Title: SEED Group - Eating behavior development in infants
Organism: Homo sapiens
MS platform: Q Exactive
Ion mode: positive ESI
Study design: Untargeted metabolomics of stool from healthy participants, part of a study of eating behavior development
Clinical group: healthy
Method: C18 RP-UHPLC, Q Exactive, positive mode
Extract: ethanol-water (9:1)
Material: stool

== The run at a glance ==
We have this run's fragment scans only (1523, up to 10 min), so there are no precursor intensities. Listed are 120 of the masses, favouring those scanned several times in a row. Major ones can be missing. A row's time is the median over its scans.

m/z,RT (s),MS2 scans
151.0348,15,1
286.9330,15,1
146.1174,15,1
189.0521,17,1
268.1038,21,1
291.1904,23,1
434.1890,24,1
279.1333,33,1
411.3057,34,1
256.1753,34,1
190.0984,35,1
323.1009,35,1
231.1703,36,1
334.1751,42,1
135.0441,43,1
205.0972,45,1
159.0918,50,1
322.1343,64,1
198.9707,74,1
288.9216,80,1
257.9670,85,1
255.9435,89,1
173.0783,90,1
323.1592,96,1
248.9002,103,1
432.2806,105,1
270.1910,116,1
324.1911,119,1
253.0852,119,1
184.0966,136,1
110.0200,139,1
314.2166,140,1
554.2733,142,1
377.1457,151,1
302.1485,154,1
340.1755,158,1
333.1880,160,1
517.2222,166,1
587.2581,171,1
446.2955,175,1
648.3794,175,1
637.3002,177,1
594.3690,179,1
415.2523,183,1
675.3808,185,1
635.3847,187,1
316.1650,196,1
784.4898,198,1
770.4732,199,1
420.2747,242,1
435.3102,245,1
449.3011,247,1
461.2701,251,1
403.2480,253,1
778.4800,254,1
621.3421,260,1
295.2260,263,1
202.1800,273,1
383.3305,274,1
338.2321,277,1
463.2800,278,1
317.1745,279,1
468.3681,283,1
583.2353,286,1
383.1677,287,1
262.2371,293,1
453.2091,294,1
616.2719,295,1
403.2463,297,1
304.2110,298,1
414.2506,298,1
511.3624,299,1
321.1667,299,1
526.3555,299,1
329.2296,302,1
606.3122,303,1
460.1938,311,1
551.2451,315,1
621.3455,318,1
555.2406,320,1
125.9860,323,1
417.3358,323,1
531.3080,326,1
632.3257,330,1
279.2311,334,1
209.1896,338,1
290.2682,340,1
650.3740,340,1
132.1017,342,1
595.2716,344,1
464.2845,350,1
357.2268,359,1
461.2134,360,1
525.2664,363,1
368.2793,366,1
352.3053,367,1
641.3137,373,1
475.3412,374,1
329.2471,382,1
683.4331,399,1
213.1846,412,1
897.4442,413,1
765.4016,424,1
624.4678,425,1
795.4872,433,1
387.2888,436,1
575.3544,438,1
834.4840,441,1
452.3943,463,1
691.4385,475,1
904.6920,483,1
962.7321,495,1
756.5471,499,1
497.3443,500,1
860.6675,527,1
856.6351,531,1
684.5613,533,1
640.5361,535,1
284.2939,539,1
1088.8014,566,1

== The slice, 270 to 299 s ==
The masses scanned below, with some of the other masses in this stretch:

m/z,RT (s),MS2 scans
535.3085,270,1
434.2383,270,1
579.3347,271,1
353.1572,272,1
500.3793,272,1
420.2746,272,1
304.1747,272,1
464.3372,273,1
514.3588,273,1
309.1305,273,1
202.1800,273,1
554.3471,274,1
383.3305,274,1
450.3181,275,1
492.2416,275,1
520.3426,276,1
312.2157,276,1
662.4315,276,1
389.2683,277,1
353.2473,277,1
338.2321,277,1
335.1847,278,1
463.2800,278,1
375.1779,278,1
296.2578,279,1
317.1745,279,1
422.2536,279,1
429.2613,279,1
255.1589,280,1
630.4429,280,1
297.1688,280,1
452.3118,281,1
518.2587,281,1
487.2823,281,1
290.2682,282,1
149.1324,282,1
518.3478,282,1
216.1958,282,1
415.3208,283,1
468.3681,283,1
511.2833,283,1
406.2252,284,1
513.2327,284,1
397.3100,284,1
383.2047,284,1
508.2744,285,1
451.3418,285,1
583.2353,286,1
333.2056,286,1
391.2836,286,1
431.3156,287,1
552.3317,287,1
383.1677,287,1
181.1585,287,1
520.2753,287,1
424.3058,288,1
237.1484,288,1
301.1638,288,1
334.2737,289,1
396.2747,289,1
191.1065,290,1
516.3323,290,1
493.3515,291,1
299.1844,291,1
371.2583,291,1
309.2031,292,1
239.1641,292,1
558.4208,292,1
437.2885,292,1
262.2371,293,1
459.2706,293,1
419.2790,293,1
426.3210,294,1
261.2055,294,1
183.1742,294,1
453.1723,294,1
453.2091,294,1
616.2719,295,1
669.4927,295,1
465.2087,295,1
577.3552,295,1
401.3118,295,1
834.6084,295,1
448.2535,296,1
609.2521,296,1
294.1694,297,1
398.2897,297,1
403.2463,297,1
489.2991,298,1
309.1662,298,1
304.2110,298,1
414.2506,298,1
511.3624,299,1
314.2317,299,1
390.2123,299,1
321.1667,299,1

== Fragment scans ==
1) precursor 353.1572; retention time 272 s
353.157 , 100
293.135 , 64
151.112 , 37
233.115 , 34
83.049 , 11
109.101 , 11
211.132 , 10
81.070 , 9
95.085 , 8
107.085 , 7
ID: C16H26NaO7+; most likely C16H26O7 as [M+Na]+. No structure assigned. (p = 0.94).
Fragment ions:
  m/z 81.070 C6H9+
  m/z 83.049 C5H7O+
  m/z 95.085 C7H11+
  m/z 107.085 C8H11+
  m/z 109.101 C8H13+
  m/z 151.112 C10H15O+
  m/z 211.132 C12H19O3+
  m/z 233.115 C12H18NaO3+
  m/z 293.135 C14H22NaO5+ loss of C2H4O2
  m/z 353.157 C16H26NaO7+ (precursor)

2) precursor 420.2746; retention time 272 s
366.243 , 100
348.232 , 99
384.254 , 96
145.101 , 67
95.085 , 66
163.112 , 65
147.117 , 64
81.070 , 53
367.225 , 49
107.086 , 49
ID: C24H38NO5+; most likely C24H37NO5 as [M+H]+. No structure assigned. (p = 0.84).
Fragment ions:
  m/z 81.070 C6H9+
  m/z 95.085 C7H11+
  m/z 107.086 C8H11+
  m/z 145.101 C11H13+
  m/z 147.117 C11H15+
  m/z 163.112 C11H15O+
  m/z 348.232 C24H30NO+
  m/z 366.243 C24H32NO2+ loss of 3 H2O
  m/z 367.225 C24H31O3+ loss of 2 H2O + NH3
  m/z 384.254 C24H34NO3+ loss of 2 H2O

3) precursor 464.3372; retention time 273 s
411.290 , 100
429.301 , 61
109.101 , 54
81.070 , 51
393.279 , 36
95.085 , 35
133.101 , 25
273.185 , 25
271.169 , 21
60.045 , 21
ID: Composition C27H46NO5+; not identified further. (p = 0.92).
Fragment ions:
  m/z 81.070 C6H9+
  m/z 95.085 C7H11+
  m/z 109.101 C8H13+
  m/z 273.185 C18H25O2+
  m/z 393.279 C27H37O2+
  m/z 411.290 C27H39O3+ loss of 2 H2O + NH3
  m/z 429.301 C27H41O4+ loss of H2O + NH3

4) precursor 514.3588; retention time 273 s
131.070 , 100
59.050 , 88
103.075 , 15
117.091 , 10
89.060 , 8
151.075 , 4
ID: C24H52NO10+; most likely C24H48O10 as [M+NH4]+. No structure assigned. (p = 0.95).
Fragment ions:
  m/z 59.050 C3H7O+
  m/z 89.060 C4H9O2+
  m/z 103.075 C5H11O2+
  m/z 117.091 C6H13O2+
  m/z 131.070 C6H11O3+
  m/z 151.075 C9H11O2+
Structure candidates for C24H48O10 [M+NH4]+, most likely first:
  16% CC(O)COC(C)COC(C)COC(C)COC(C)COC(C)COC(C)COC(C)C(=O)O (in silico)
  8% CC(O)COC(C)COC(C)COC(C)C(=O)OC(C)COC(C)COC(C)COC(C)CO
  4% CC(O)COC(C)COC(C)COC(C)COC(C)COC(C)COC(C)COCCC(=O)O
  72% not listed

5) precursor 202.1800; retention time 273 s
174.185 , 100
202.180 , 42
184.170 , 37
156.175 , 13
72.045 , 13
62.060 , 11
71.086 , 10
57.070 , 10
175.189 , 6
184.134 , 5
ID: C11H24NO2+; most likely C11H23NO2 as [M+H]+. No structure assigned. (p = 0.99).
Fragment ions:
  m/z 57.070 C4H9+
  m/z 62.060 C2H8NO+
  m/z 71.086 C5H11+
  m/z 72.045 C3H6NO+
  m/z 156.175 C10H22N+ loss of CH2O2
  m/z 174.185 C10H24NO+ loss of CO
  m/z 184.170 C11H22NO+ loss of H2O
  m/z 202.180 C11H24NO2+ (precursor)
Structure candidates for C11H23NO2 [M+H]+, most likely first:
  19% CCCCCCCCN(C=O)CCO (in silico)
  81% not listed

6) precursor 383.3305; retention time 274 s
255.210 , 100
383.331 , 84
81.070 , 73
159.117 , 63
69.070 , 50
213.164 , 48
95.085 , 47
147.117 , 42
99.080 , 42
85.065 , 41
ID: Composition C27H43O+; not identified further. (p = 1.00). Likely class: Steroids and steroid derivatives.
Fragment ions:
  m/z 69.070 C5H9+
  m/z 81.070 C6H9+
  m/z 85.065 C5H9O+
  m/z 95.085 C7H11+
  m/z 99.080 C6H11O+
  m/z 147.117 C11H15+
  m/z 159.117 C12H15+
  m/z 213.164 C16H21+
  m/z 255.210 C19H27+
  m/z 383.331 C27H43O+ (precursor)

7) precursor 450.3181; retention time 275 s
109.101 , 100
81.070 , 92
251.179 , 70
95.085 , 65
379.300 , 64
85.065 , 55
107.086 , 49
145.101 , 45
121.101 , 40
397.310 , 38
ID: Composition C26H44NO5+; not identified further. (p = 0.99).
Fragment ions:
  m/z 81.070 C6H9+
  m/z 85.065 C5H9O+
  m/z 95.085 C7H11+
  m/z 107.086 C8H11+
  m/z 109.101 C8H13+
  m/z 121.101 C9H13+
  m/z 145.101 C11H13+

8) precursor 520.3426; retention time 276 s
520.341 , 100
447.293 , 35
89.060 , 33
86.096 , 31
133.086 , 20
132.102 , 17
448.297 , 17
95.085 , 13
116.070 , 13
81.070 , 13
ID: Fragments with one fitting formula: 132.102 C6H14NO2+, 116.070 C5H10NO2+, 95.085 C7H11+, 89.060 C4H9O2+, 86.096 C5H12N+, 81.070 C6H9+. Often a marker: 89.060 (polyethylene glycol unit), 86.096 (leucine or isoleucine immonium); isomers are possible. No confident formula. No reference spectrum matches.

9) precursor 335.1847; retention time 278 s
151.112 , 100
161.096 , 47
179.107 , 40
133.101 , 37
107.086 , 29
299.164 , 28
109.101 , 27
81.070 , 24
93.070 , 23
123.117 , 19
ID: Composition C19H27O5+; not identified further. (p = 0.99).
Fragment ions:
  m/z 81.070 C6H9+
  m/z 93.070 C7H9+
  m/z 107.086 C8H11+
  m/z 109.101 C8H13+
  m/z 123.117 C9H15+
  m/z 151.112 C10H15O+
  m/z 161.096 C11H13O+
  m/z 179.107 C11H15O2+
  m/z 299.164 C19H23O3+ loss of 2 H2O

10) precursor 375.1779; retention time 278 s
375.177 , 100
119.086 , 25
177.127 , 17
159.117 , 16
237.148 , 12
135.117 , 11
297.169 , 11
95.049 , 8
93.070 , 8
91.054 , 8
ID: C19H28NaO6+; most likely C19H28O6 as [M+Na]+. No structure assigned. (p = 0.96).
Fragment ions:
  m/z 91.054 C7H7+
  m/z 93.070 C7H9+
  m/z 95.049 C6H7O+
  m/z 119.086 C9H11+
  m/z 135.117 C10H15+
  m/z 159.117 C12H15+
  m/z 177.127 C12H17O+
  m/z 237.148 C14H21O3+
  m/z 297.169 C16H25O5+ loss of C3H3NaO
  m/z 375.177 C19H28NaO6+ (precursor)

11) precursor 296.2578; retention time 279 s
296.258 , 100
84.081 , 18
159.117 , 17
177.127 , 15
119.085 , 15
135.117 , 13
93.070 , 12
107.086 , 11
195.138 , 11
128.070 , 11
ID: Tentative composition C18H34NO2+. (p = 0.86).
Fragment ions:
  m/z 84.081 C5H10N+
  m/z 93.070 C7H9+
  m/z 107.086 C8H11+
  m/z 119.085 C9H11+
  m/z 128.070 C6H10NO2+
  m/z 135.117 C10H15+
  m/z 159.117 C12H15+
  m/z 195.138 C12H19O2+
  m/z 296.258 C18H34NO2+ (precursor)

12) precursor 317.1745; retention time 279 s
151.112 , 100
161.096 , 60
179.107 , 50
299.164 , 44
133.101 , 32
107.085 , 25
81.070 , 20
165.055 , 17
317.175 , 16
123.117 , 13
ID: Composition C19H25O4+; not identified further. (p = 1.00).
Fragment ions:
  m/z 81.070 C6H9+
  m/z 107.085 C8H11+
  m/z 123.117 C9H15+
  m/z 151.112 C10H15O+
  m/z 161.096 C11H13O+
  m/z 165.055 C9H9O3+
  m/z 179.107 C11H15O2+
  m/z 299.164 C19H23O3+ loss of H2O
  m/z 317.175 C19H25O4+ (precursor)

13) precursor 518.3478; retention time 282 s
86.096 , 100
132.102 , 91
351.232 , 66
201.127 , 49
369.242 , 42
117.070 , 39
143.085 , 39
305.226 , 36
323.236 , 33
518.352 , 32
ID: C30H48NO6+; most likely C30H47NO6 as [M+H]+. No structure assigned. (p = 0.93).
Fragment ions:
  m/z 86.096 C5H12N+
  m/z 117.070 C9H9+
  m/z 132.102 C6H14NO2+
  m/z 143.085 C11H11+
  m/z 201.127 C14H17O+
  m/z 323.236 C23H31O+
  m/z 369.242 C24H33O3+
  m/z 518.352 C30H48NO6+ (precursor)
Structure candidates for C30H47NO6 [M+H]+, most likely first:
  12% CC(C)CC(NC(=O)CCC(C)C1CCC2C3C(=O)CC4CC(O)CCC4(C)C3CC(=O)C12C)C(=O)O (in silico)
  8% CCC(C)C(NC(=O)CCC(C)C1CCC2C3C(=O)CC4CC(O)CCC4(C)C3CC(=O)C12C)C(=O)O (in silico)
  80% not listed

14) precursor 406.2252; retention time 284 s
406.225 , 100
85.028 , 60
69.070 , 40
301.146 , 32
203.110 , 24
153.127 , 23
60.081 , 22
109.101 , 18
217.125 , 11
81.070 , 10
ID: Tentative composition C19H36NO6S+. (p = 0.55).
Fragment ions:
  m/z 60.081 C3H10N+
  m/z 69.070 C5H9+
  m/z 81.070 C6H9+
  m/z 85.028 C4H5O2+
  m/z 109.101 C8H13+
  m/z 153.127 C10H17O+
  m/z 203.110 C10H19O2S+
  m/z 217.125 C11H21O2S+
  m/z 301.146 C15H25O4S+
  m/z 406.225 C19H36NO6S+ (precursor)

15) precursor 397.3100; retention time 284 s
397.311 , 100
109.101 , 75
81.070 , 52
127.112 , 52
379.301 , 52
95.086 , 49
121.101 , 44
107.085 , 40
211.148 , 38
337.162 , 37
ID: Composition C27H41O2+; not identified further. (p = 1.00).
Fragment ions:
  m/z 81.070 C6H9+
  m/z 95.086 C7H11+
  m/z 107.085 C8H11+
  m/z 109.101 C8H13+
  m/z 121.101 C9H13+
  m/z 127.112 C8H15O+
  m/z 211.148 C16H19+
  m/z 397.311 C27H41O2+ (precursor)

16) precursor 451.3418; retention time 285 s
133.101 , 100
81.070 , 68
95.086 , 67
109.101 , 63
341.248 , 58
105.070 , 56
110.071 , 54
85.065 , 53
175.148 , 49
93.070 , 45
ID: Composition C27H47O5+; not identified further. (p = 0.90).
Fragment ions:
  m/z 81.070 C6H9+
  m/z 85.065 C5H9O+
  m/z 93.070 C7H9+
  m/z 95.086 C7H11+
  m/z 105.070 C8H9+
  m/z 109.101 C8H13+
  m/z 175.148 C13H19+

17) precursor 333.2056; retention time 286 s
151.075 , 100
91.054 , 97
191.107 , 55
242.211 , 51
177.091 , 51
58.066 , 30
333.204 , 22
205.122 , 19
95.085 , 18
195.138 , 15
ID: C20H29O4+; most likely C20H28O4 as [M+H]+. No structure assigned. (p = 0.86).
Fragment ions:
  m/z 91.054 C7H7+
  m/z 95.085 C7H11+
  m/z 151.075 C9H11O2+
  m/z 177.091 C11H13O2+
  m/z 191.107 C12H15O2+
  m/z 195.138 C12H19O2+
  m/z 205.122 C13H17O2+
  m/z 333.204 C20H29O4+ (precursor)
Structure candidates for C20H28O4 [M+H]+, most likely first:
  37% 7'-carboxy-gamma-tocotrienol, CC(=CCCC1(C)CCc2cc(O)c(C)c(C)c2O1)CCC(=O)O
  11% CCOC(=O)C(C)=CCCC1(C)CCc2cc(O)c(C)c(C)c2O1
  52% not listed

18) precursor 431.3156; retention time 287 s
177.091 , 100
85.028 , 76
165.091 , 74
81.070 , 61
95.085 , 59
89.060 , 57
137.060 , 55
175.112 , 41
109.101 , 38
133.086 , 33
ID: Composition C27H43O4+; not identified further. (p = 0.98). Likely class: Prenol lipids. May be an in-source fragment.
Fragment ions:
  m/z 81.070 C6H9+
  m/z 85.028 C4H5O2+
  m/z 95.085 C7H11+
  m/z 109.101 C8H13+
  m/z 137.060 C8H9O2+
  m/z 165.091 C10H13O2+
  m/z 175.112 C12H15O+
  m/z 177.091 C11H13O2+

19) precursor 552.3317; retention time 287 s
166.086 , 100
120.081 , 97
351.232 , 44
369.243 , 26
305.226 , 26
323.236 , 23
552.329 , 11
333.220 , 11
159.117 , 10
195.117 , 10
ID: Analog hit: Phe-gMCA | CC(CCC(=O)NC(Cc1ccccc1)C(=O)O)C1CCC2C3C(O)C(O)C4CC(O)CCC4(C)C3CCC12C | [M+H-2H2O]+ | delta +31.9898 | +O2. Ion formula C33H46NO6+. Treat the relationship as a lead only.
Fragment ions:
  m/z 120.081 C8H10N+
  m/z 159.117 C12H15+
  m/z 166.086 C9H12NO2+
  m/z 351.232 C24H31O2+
  m/z 369.243 C24H33O3+
  m/z 552.329 C33H46NO6+ (precursor)

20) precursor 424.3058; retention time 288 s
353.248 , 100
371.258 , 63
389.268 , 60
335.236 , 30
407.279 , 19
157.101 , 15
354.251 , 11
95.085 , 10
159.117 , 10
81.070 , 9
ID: Likely CC(CCC(=O)O)C1CCC2C3C(=O)C(O)C4CC(O)CCC4(C)C3CCC12C or a close isomer (C24H38O5, [M+NH4]+). (p = 0.74). Likely class: Steroids and steroid derivatives.
Fragment ions:
  m/z 81.070 C6H9+
  m/z 95.085 C7H11+
  m/z 157.101 C12H13+
  m/z 159.117 C12H15+
  m/z 335.236 C24H31O+
  m/z 353.248 C24H33O2+
  m/z 371.258 C24H35O3+ loss of 2 H2O + NH3
  m/z 389.268 C24H37O4+ loss of H2O + NH3
  m/z 407.279 C24H39O5+ loss of NH3
Structure candidates for C24H38O5 [M+NH4]+, most likely first:
  14% CC(CCC(=O)O)C1CCC2C3C(=O)C(O)C4CC(O)CCC4(C)C3CCC12C
  86% not listed

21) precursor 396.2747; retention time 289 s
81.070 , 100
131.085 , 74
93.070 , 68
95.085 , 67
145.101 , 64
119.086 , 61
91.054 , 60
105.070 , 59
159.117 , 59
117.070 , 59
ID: Composition C22H38NO5+; not identified further. (p = 1.00).
Fragment ions:
  m/z 81.070 C6H9+
  m/z 91.054 C7H7+
  m/z 93.070 C7H9+
  m/z 95.085 C7H11+
  m/z 105.070 C8H9+
  m/z 117.070 C9H9+
  m/z 119.086 C9H11+
  m/z 131.085 C10H11+
  m/z 145.101 C11H13+
  m/z 159.117 C12H15+

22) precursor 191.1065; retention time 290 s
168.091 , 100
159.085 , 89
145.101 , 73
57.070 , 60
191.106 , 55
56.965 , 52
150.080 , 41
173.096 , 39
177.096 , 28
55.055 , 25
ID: Composition C12H15O2+; not identified further. Much of the strong signal is not assigned to this ion.

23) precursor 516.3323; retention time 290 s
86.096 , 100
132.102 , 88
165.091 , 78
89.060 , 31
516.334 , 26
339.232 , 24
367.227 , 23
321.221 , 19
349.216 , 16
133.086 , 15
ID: Composition C30H46NO6+; not identified further. (p = 0.96).
Fragment ions:
  m/z 86.096 C5H12N+
  m/z 132.102 C6H14NO2+
  m/z 165.091 C10H13O2+
  m/z 321.221 C23H29O+
  m/z 339.232 C23H31O2+
  m/z 367.227 C24H31O3+
  m/z 516.334 C30H46NO6+ (precursor)

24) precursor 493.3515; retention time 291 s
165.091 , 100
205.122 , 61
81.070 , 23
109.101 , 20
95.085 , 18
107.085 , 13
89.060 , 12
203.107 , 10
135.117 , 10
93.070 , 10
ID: Composition C29H49O6+; not identified further. (p = 0.98). Likely class: Prenol lipids.
Fragment ions:
  m/z 81.070 C6H9+
  m/z 93.070 C7H9+
  m/z 95.085 C7H11+
  m/z 107.085 C8H11+
  m/z 109.101 C8H13+
  m/z 135.117 C10H15+
  m/z 165.091 C10H13O2+
  m/z 203.107 C13H15O2+
  m/z 205.122 C13H17O2+

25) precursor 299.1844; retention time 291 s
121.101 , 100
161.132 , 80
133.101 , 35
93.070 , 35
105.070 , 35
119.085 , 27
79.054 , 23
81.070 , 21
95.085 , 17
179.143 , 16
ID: C16H27O5+; most likely C16H26O5 as [M+H]+. No structure assigned. (p = 0.75).
Fragment ions:
  m/z 79.054 C6H7+
  m/z 81.070 C6H9+
  m/z 93.070 C7H9+
  m/z 95.085 C7H11+
  m/z 105.070 C8H9+
  m/z 119.085 C9H11+
  m/z 121.101 C9H13+
  m/z 161.132 C12H17+
  m/z 179.143 C12H19O+

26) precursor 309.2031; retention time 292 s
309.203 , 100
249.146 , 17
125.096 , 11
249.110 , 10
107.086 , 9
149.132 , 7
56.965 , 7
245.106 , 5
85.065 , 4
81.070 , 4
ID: Tentative composition C16H30NaO4+. (p = 0.50).
Fragment ions:
  m/z 81.070 C6H9+
  m/z 85.065 C5H9O+
  m/z 107.086 C8H11+
  m/z 125.096 C8H13O+
  m/z 149.132 C11H17+
  m/z 249.146 C13H22NaO3+ loss of C3H8O
  m/z 309.203 C16H30NaO4+ (precursor)

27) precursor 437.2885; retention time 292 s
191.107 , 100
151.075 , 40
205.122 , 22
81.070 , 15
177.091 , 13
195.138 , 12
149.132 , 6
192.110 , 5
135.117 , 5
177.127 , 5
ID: C25H41O6+; most likely C25H40O6 as [M+H]+. No structure assigned. (p = 0.82).
Fragment ions:
  m/z 81.070 C6H9+
  m/z 135.117 C10H15+
  m/z 149.132 C11H17+
  m/z 151.075 C9H11O2+
  m/z 177.091 C11H13O2+
  m/z 177.127 C12H17O+
  m/z 191.107 C12H15O2+
  m/z 195.138 C12H19O2+
  m/z 205.122 C13H17O2+

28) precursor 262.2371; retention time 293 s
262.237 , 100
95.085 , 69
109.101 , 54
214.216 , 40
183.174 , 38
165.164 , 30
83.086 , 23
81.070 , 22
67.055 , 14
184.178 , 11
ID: Tentative composition C14H32NO3+. (p = 0.84).
Fragment ions:
  m/z 67.055 C5H7+
  m/z 81.070 C6H9+
  m/z 83.086 C6H11+
  m/z 95.085 C7H11+
  m/z 109.101 C8H13+
  m/z 165.164 C12H21+
  m/z 183.174 C12H23O+
  m/z 214.216 C13H28NO+ loss of CH4O2
  m/z 262.237 C14H32NO3+ (precursor)

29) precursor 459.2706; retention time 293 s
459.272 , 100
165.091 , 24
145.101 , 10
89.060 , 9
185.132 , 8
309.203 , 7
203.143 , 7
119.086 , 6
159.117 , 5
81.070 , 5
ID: Elutes with scan 27, and together they fit one molecule, C25H40O6, as [M+H]+ there and [M+Na]+ here. So this ion is probably C25H40NaO6+.
Fragment ions:
  m/z 81.070 C6H9+
  m/z 119.086 C9H11+
  m/z 145.101 C11H13+
  m/z 159.117 C12H15+
  m/z 165.091 C10H13O2+
  m/z 185.132 C14H17+
  m/z 203.143 C14H19O+
  m/z 309.203 C16H30NaO4+
  m/z 459.272 C25H40NaO6+ (precursor)

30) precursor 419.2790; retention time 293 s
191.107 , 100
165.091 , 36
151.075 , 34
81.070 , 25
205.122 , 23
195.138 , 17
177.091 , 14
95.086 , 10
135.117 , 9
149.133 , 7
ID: Appears at about the same time as scan 27, and together they fit one molecule, C25H40O6, as [M+H]+ there and [M+H-H2O]+ here. The ion is then C25H39O5+.
Fragment ions:
  m/z 81.070 C6H9+
  m/z 95.086 C7H11+
  m/z 135.117 C10H15+
  m/z 149.133 C11H17+
  m/z 151.075 C9H11O2+
  m/z 165.091 C10H13O2+
  m/z 177.091 C11H13O2+
  m/z 191.107 C12H15O2+
  m/z 195.138 C12H19O2+
  m/z 205.122 C13H17O2+

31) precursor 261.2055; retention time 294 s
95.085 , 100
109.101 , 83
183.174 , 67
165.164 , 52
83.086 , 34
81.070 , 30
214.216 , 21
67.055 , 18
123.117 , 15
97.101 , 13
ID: C14H29O4+; most likely C14H28O4 as [M+H]+. No structure assigned. (p = 0.97).
Fragment ions:
  m/z 67.055 C5H7+
  m/z 81.070 C6H9+
  m/z 83.086 C6H11+
  m/z 95.085 C7H11+
  m/z 97.101 C7H13+
  m/z 109.101 C8H13+
  m/z 123.117 C9H15+
  m/z 165.164 C12H21+
  m/z 183.174 C12H23O+ loss of C2H6O3
Structure candidates for C14H28O4 [M+H]+, most likely first:
  17% 3,11-dihydroxy-6,8-dimethyldodecanoic acid, CC(O)CCC(C)CC(C)CCC(O)CC(=O)O
  7% 3,14-dihydroxymyristic acid, O=C(O)CC(O)CCCCCCCCCCCO
  6% CCCCCCCCCC(O)CC(O)CC(=O)O (in silico)
  4% Ipurolic acid, CCCC(O)CCCCCCCC(O)CC(=O)O
  3% 3,5-dihydroxy-6,8,8-trimethylundecanoic acid, CCCC(C)(C)CC(C)C(O)CC(O)CC(=O)O
  63% not listed

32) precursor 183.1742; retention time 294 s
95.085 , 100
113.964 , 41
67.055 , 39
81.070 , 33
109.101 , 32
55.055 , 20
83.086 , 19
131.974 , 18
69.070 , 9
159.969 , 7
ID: Composition C12H23O+; not identified further. (p = 1.00).
Fragment ions:
  m/z 55.055 C4H7+
  m/z 67.055 C5H7+
  m/z 69.070 C5H9+
  m/z 81.070 C6H9+
  m/z 83.086 C6H11+
  m/z 95.085 C7H11+ loss of C5H12O
  m/z 109.101 C8H13+ loss of C4H10O
Structure candidates for C12H22O [M+H]+, most likely first:
  5% dodec-6-en-2-one, CCCCCC=CCCCC(C)=O
  95% not listed

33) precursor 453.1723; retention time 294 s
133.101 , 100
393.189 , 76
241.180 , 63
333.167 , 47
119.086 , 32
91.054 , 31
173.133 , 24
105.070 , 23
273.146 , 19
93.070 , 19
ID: C20H30NaO10+; most likely C20H30O10 as [M+Na]+. No structure assigned. (p = 0.83).
Fragment ions:
  m/z 91.054 C7H7+
  m/z 93.070 C7H9+
  m/z 105.070 C8H9+
  m/z 119.086 C9H11+
  m/z 173.133 C13H17+
  m/z 241.180 C14H25O3+
  m/z 273.146 C15H22NaO3+
  m/z 333.167 C17H26NaO5+
Structure candidates for C20H30O10 [M+Na]+, most likely first:
  22% CC(=O)OC(C)CC(CC(CC1CC(OC(C)=O)CC(=O)O1)OC(C)=O)OC(C)=O
  4% CC(=O)OCC1C(COC(C)=O)C(COC(C)=O)C(COC(C)=O)C1COC(C)=O
  74% not listed

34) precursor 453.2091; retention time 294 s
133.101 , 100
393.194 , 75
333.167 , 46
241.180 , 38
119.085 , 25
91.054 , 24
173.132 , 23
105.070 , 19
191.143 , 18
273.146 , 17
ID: Neutral losses: C6H12O6 to 273.146. Fragments with one fitting formula: 173.132 C13H17+, 119.085 C9H11+, 105.070 C8H9+, 91.054 C7H7+. Often a marker: 91.054 (benzyl or tropylium); isomers are possible. No confident formula. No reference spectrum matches.

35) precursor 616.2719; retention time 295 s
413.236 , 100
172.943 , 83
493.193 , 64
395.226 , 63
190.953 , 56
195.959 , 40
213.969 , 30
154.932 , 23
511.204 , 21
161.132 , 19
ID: Fragments with one fitting formula: 161.132 C12H17+. No confident formula. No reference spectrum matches.

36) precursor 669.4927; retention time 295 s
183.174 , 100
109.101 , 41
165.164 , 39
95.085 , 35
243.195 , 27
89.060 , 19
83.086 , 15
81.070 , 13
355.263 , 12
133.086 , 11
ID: Ranked ion formulas (unconfirmed): C38H69O9+ 0.73. Top candidate: [M+H]+ of C38H68O9. Under C38H69O9+: peaks explained: 355.263 C24H35O2+, 243.195 C14H27O3+, 183.174 C12H23O+, 165.164 C12H21+, 109.101 C8H13+, 95.085 C7H11+, 83.086 C6H11+, 81.070 C6H9+. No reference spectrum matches.

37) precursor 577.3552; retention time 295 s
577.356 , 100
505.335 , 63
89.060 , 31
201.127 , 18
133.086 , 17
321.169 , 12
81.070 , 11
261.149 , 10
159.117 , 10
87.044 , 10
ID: Tentative composition C27H54NaO11+. (p = 0.68).
Fragment ions:
  m/z 81.070 C6H9+
  m/z 87.044 C4H7O2+
  m/z 89.060 C4H9O2+
  m/z 159.117 C12H15+
  m/z 201.127 C14H17O+
  m/z 261.149 C16H21O3+
  m/z 577.356 C27H54NaO11+ (precursor)
Structure candidates for C27H54O11 [M+Na]+, most likely first:
  43% CCCCCCCCOCCOCCOCCOCCOCCOCCOCCOCCOCCC(=O)O
  57% not listed

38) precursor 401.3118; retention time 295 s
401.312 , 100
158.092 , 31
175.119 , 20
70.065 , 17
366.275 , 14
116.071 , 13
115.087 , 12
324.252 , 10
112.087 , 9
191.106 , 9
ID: Level 3: C20H40N4O4 | [M+H]+ | 3-hydroxytetradecanoyl arginine or isomer | CCCCCCCCCCCC(O)CC(=O)NC(CCCNC(=N)N)C(=O)O Chain isomers are possible.
Fragment ions:
  m/z 70.065 C4H8N+
  m/z 112.087 C5H10N3+
  m/z 115.087 C5H11N2O+
  m/z 116.071 C5H10NO2+
  m/z 158.092 C6H12N3O2+
  m/z 175.119 C6H15N4O2+
  m/z 324.252 C19H34NO3+ loss of CH7N3O
  m/z 366.275 C20H36N3O3+ loss of H2O + NH3
  m/z 401.312 C20H41N4O4+ (precursor)

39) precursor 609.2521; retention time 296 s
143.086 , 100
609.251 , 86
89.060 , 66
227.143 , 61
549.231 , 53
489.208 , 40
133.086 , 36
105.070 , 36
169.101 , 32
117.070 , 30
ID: C28H42NaO13+; most likely C28H42O13 as [M+Na]+. No structure assigned. (p = 0.83).
Fragment ions:
  m/z 89.060 C4H9O2+
  m/z 105.070 C8H9+
  m/z 117.070 C9H9+
  m/z 143.086 C11H11+
  m/z 169.101 C13H13+
  m/z 227.143 C16H19O+
  m/z 489.208 C24H34NaO9+
  m/z 549.231 C26H38NaO11+ loss of C2H4O2
  m/z 609.251 C28H42NaO13+ (precursor)

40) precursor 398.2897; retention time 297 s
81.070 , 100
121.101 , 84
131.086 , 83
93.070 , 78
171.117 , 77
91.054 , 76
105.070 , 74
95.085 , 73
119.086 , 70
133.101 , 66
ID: C22H40NO5+; most likely C22H36O5 as [M+NH4]+. No structure assigned. (p = 0.96).
Fragment ions:
  m/z 81.070 C6H9+
  m/z 91.054 C7H7+
  m/z 93.070 C7H9+
  m/z 95.085 C7H11+
  m/z 105.070 C8H9+
  m/z 119.086 C9H11+
  m/z 121.101 C9H13+
  m/z 131.086 C10H11+
  m/z 171.117 C13H15+

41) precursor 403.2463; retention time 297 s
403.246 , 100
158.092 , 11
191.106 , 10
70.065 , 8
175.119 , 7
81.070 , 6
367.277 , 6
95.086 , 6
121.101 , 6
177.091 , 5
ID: Appears at about the same time as scan 40, and together they fit one molecule, C22H36O5, as [M+NH4]+ there and [M+Na]+ here. Without that clue: Fragments with one fitting formula: 158.092 C6H12N3O2+, 121.101 C9H13+, 95.086 C7H11+, 81.070 C6H9+, 70.065 C4H8N+. Often a marker: 70.065 (proline immonium); isomers are possible. No confident formula. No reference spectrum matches.

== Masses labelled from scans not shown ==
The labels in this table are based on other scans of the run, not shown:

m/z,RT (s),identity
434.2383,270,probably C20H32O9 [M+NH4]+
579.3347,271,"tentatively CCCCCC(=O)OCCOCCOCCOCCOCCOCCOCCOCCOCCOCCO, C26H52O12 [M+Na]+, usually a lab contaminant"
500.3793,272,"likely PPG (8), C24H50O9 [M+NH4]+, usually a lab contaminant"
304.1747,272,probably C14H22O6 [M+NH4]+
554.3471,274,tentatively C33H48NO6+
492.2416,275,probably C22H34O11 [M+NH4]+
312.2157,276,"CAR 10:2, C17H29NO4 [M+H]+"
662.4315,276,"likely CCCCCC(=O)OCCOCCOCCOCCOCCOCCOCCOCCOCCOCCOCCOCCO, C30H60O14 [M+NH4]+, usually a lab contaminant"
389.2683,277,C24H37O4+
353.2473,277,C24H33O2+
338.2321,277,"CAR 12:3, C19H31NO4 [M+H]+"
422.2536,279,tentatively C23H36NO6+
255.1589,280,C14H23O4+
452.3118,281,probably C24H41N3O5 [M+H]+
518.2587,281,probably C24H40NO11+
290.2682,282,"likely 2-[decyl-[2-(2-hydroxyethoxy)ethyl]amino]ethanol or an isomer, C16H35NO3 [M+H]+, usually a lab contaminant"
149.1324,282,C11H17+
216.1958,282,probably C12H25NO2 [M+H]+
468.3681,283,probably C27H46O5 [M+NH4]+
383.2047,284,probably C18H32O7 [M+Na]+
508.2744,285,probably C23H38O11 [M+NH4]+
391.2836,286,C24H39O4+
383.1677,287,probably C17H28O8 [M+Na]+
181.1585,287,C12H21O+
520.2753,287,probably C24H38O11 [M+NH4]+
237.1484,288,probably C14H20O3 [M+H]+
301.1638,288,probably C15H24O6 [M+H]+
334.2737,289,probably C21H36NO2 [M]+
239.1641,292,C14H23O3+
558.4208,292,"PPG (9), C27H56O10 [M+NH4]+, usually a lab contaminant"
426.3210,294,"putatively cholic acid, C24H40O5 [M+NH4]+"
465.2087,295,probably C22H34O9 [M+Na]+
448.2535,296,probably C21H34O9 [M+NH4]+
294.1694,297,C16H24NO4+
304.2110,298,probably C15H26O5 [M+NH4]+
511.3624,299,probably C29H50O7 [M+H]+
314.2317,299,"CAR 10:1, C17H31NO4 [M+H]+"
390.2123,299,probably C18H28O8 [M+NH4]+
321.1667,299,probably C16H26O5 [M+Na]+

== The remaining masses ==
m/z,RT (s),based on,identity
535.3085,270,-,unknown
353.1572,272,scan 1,probably C16H26O7 [M+Na]+
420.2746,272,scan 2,probably C24H37NO5 [M+H]+
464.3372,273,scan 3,C27H46NO5+
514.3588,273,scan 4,probably C24H48O10 [M+NH4]+
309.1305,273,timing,probably [M+Na]+ of the molecule that gives 304.1747 (C14H22O6)
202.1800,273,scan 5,probably C11H23NO2 [M+H]+
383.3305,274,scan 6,C27H43O+
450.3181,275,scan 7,C26H44NO5+
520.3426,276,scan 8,unknown
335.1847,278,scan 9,C19H27O5+
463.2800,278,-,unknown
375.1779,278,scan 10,probably C19H28O6 [M+Na]+
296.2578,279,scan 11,tentatively C18H34NO2+
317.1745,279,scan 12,C19H25O4+
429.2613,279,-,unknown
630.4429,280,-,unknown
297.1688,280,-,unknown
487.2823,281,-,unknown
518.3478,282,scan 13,probably C30H47NO6 [M+H]+
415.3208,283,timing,probably [M+H-2H2O]+ of the molecule that gives 468.3681 (C27H46O5)
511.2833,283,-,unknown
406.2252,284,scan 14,tentatively C19H36NO6S+
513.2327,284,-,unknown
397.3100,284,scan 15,C27H41O2+
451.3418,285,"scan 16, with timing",probably [M+H]+ of the molecule that gives 468.3681 (C27H46O5)
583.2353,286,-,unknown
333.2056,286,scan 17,probably C20H28O4 [M+H]+
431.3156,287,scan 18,C27H43O4+
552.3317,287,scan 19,C33H46NO6+
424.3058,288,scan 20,"likely CC(CCC(=O)O)C1CCC2C3C(=O)C(O)C4CC(O)CCC4(C)C3CCC12C or an isomer, C24H38O5 [M+NH4]+"
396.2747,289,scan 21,C22H38NO5+
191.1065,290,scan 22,probably C12H15O2+ (the spectrum may be mixed)
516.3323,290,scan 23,C30H46NO6+
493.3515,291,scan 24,C29H49O6+
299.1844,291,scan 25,probably C16H26O5 [M+H]+
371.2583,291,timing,probably [M+H-2H2O]+ of the molecule that gives 424.3058 (C24H38O5)
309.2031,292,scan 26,tentatively C16H30NaO4+
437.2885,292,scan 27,probably C25H40O6 [M+H]+
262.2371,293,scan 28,tentatively C14H32NO3+
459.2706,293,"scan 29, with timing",probably [M+Na]+ of the molecule that gives 437.2885 (C25H40O6)
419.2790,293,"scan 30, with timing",probably [M+H-H2O]+ of the molecule that gives 437.2885 (C25H40O6)
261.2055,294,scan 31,probably C14H28O4 [M+H]+
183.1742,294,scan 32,C12H23O+
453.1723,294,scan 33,probably C20H30O10 [M+Na]+
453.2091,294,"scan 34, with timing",probably [M+Na]+ of the molecule that gives 448.2535 (C21H34O9)
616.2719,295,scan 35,unknown
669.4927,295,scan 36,unknown
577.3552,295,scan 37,tentatively C27H54NaO11+
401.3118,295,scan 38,"tentatively 3-hydroxytetradecanoyl arginine or an isomer, C20H40N4O4 [M+H]+"
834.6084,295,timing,probably [2M+NH4]+ of the molecule that gives 426.3210 (putatively cholic acid)
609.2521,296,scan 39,probably C28H42O13 [M+Na]+
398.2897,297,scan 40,probably C22H36O5 [M+NH4]+
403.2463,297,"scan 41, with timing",probably [M+Na]+ of the molecule that gives 398.2897 (C22H36O5)
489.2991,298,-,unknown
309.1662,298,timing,probably [M+Na]+ of the molecule that gives 304.2110 (C15H26O5)
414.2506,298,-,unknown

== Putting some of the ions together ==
- At 272 s, 2 masses probably come from one molecule, C14H22O6: 304.1747 [M+NH4]+ and 309.1305 [M+Na]+.
- At 283 s, 3 masses probably come from one molecule, C27H46O5: 468.3681 [M+NH4]+, 451.3418 [M+H]+ and 415.3208 [M+H-2H2O]+.
- At 288 s, 2 masses probably come from one molecule, likely CC(CCC(=O)O)C1CCC2C3C(=O)C(O)C4CC(O)CCC4(C)C3CCC12C or an isomer (C24H38O5): 424.3058 [M+NH4]+ and 371.2583 [M+H-2H2O]+.
- At 292 s, 3 masses probably come from one molecule, C25H40O6: 437.2885 [M+H]+, 459.2706 [M+Na]+ and 419.2790 [M+H-H2O]+.
- At 294 s, 2 masses probably come from one molecule, putatively cholic acid (C24H40O5): 426.3210 [M+NH4]+ and 834.6084 [2M+NH4]+.
- At 296 s, 2 masses probably come from one molecule, C21H34O9: 448.2535 [M+NH4]+ and 453.2091 [M+Na]+.
- At 297 s, 2 masses probably come from one molecule, C22H36O5: 398.2897 [M+NH4]+ and 403.2463 [M+Na]+.
- At 298 s, 2 masses probably come from one molecule, C15H26O5: 304.2110 [M+NH4]+ and 309.1662 [M+Na]+.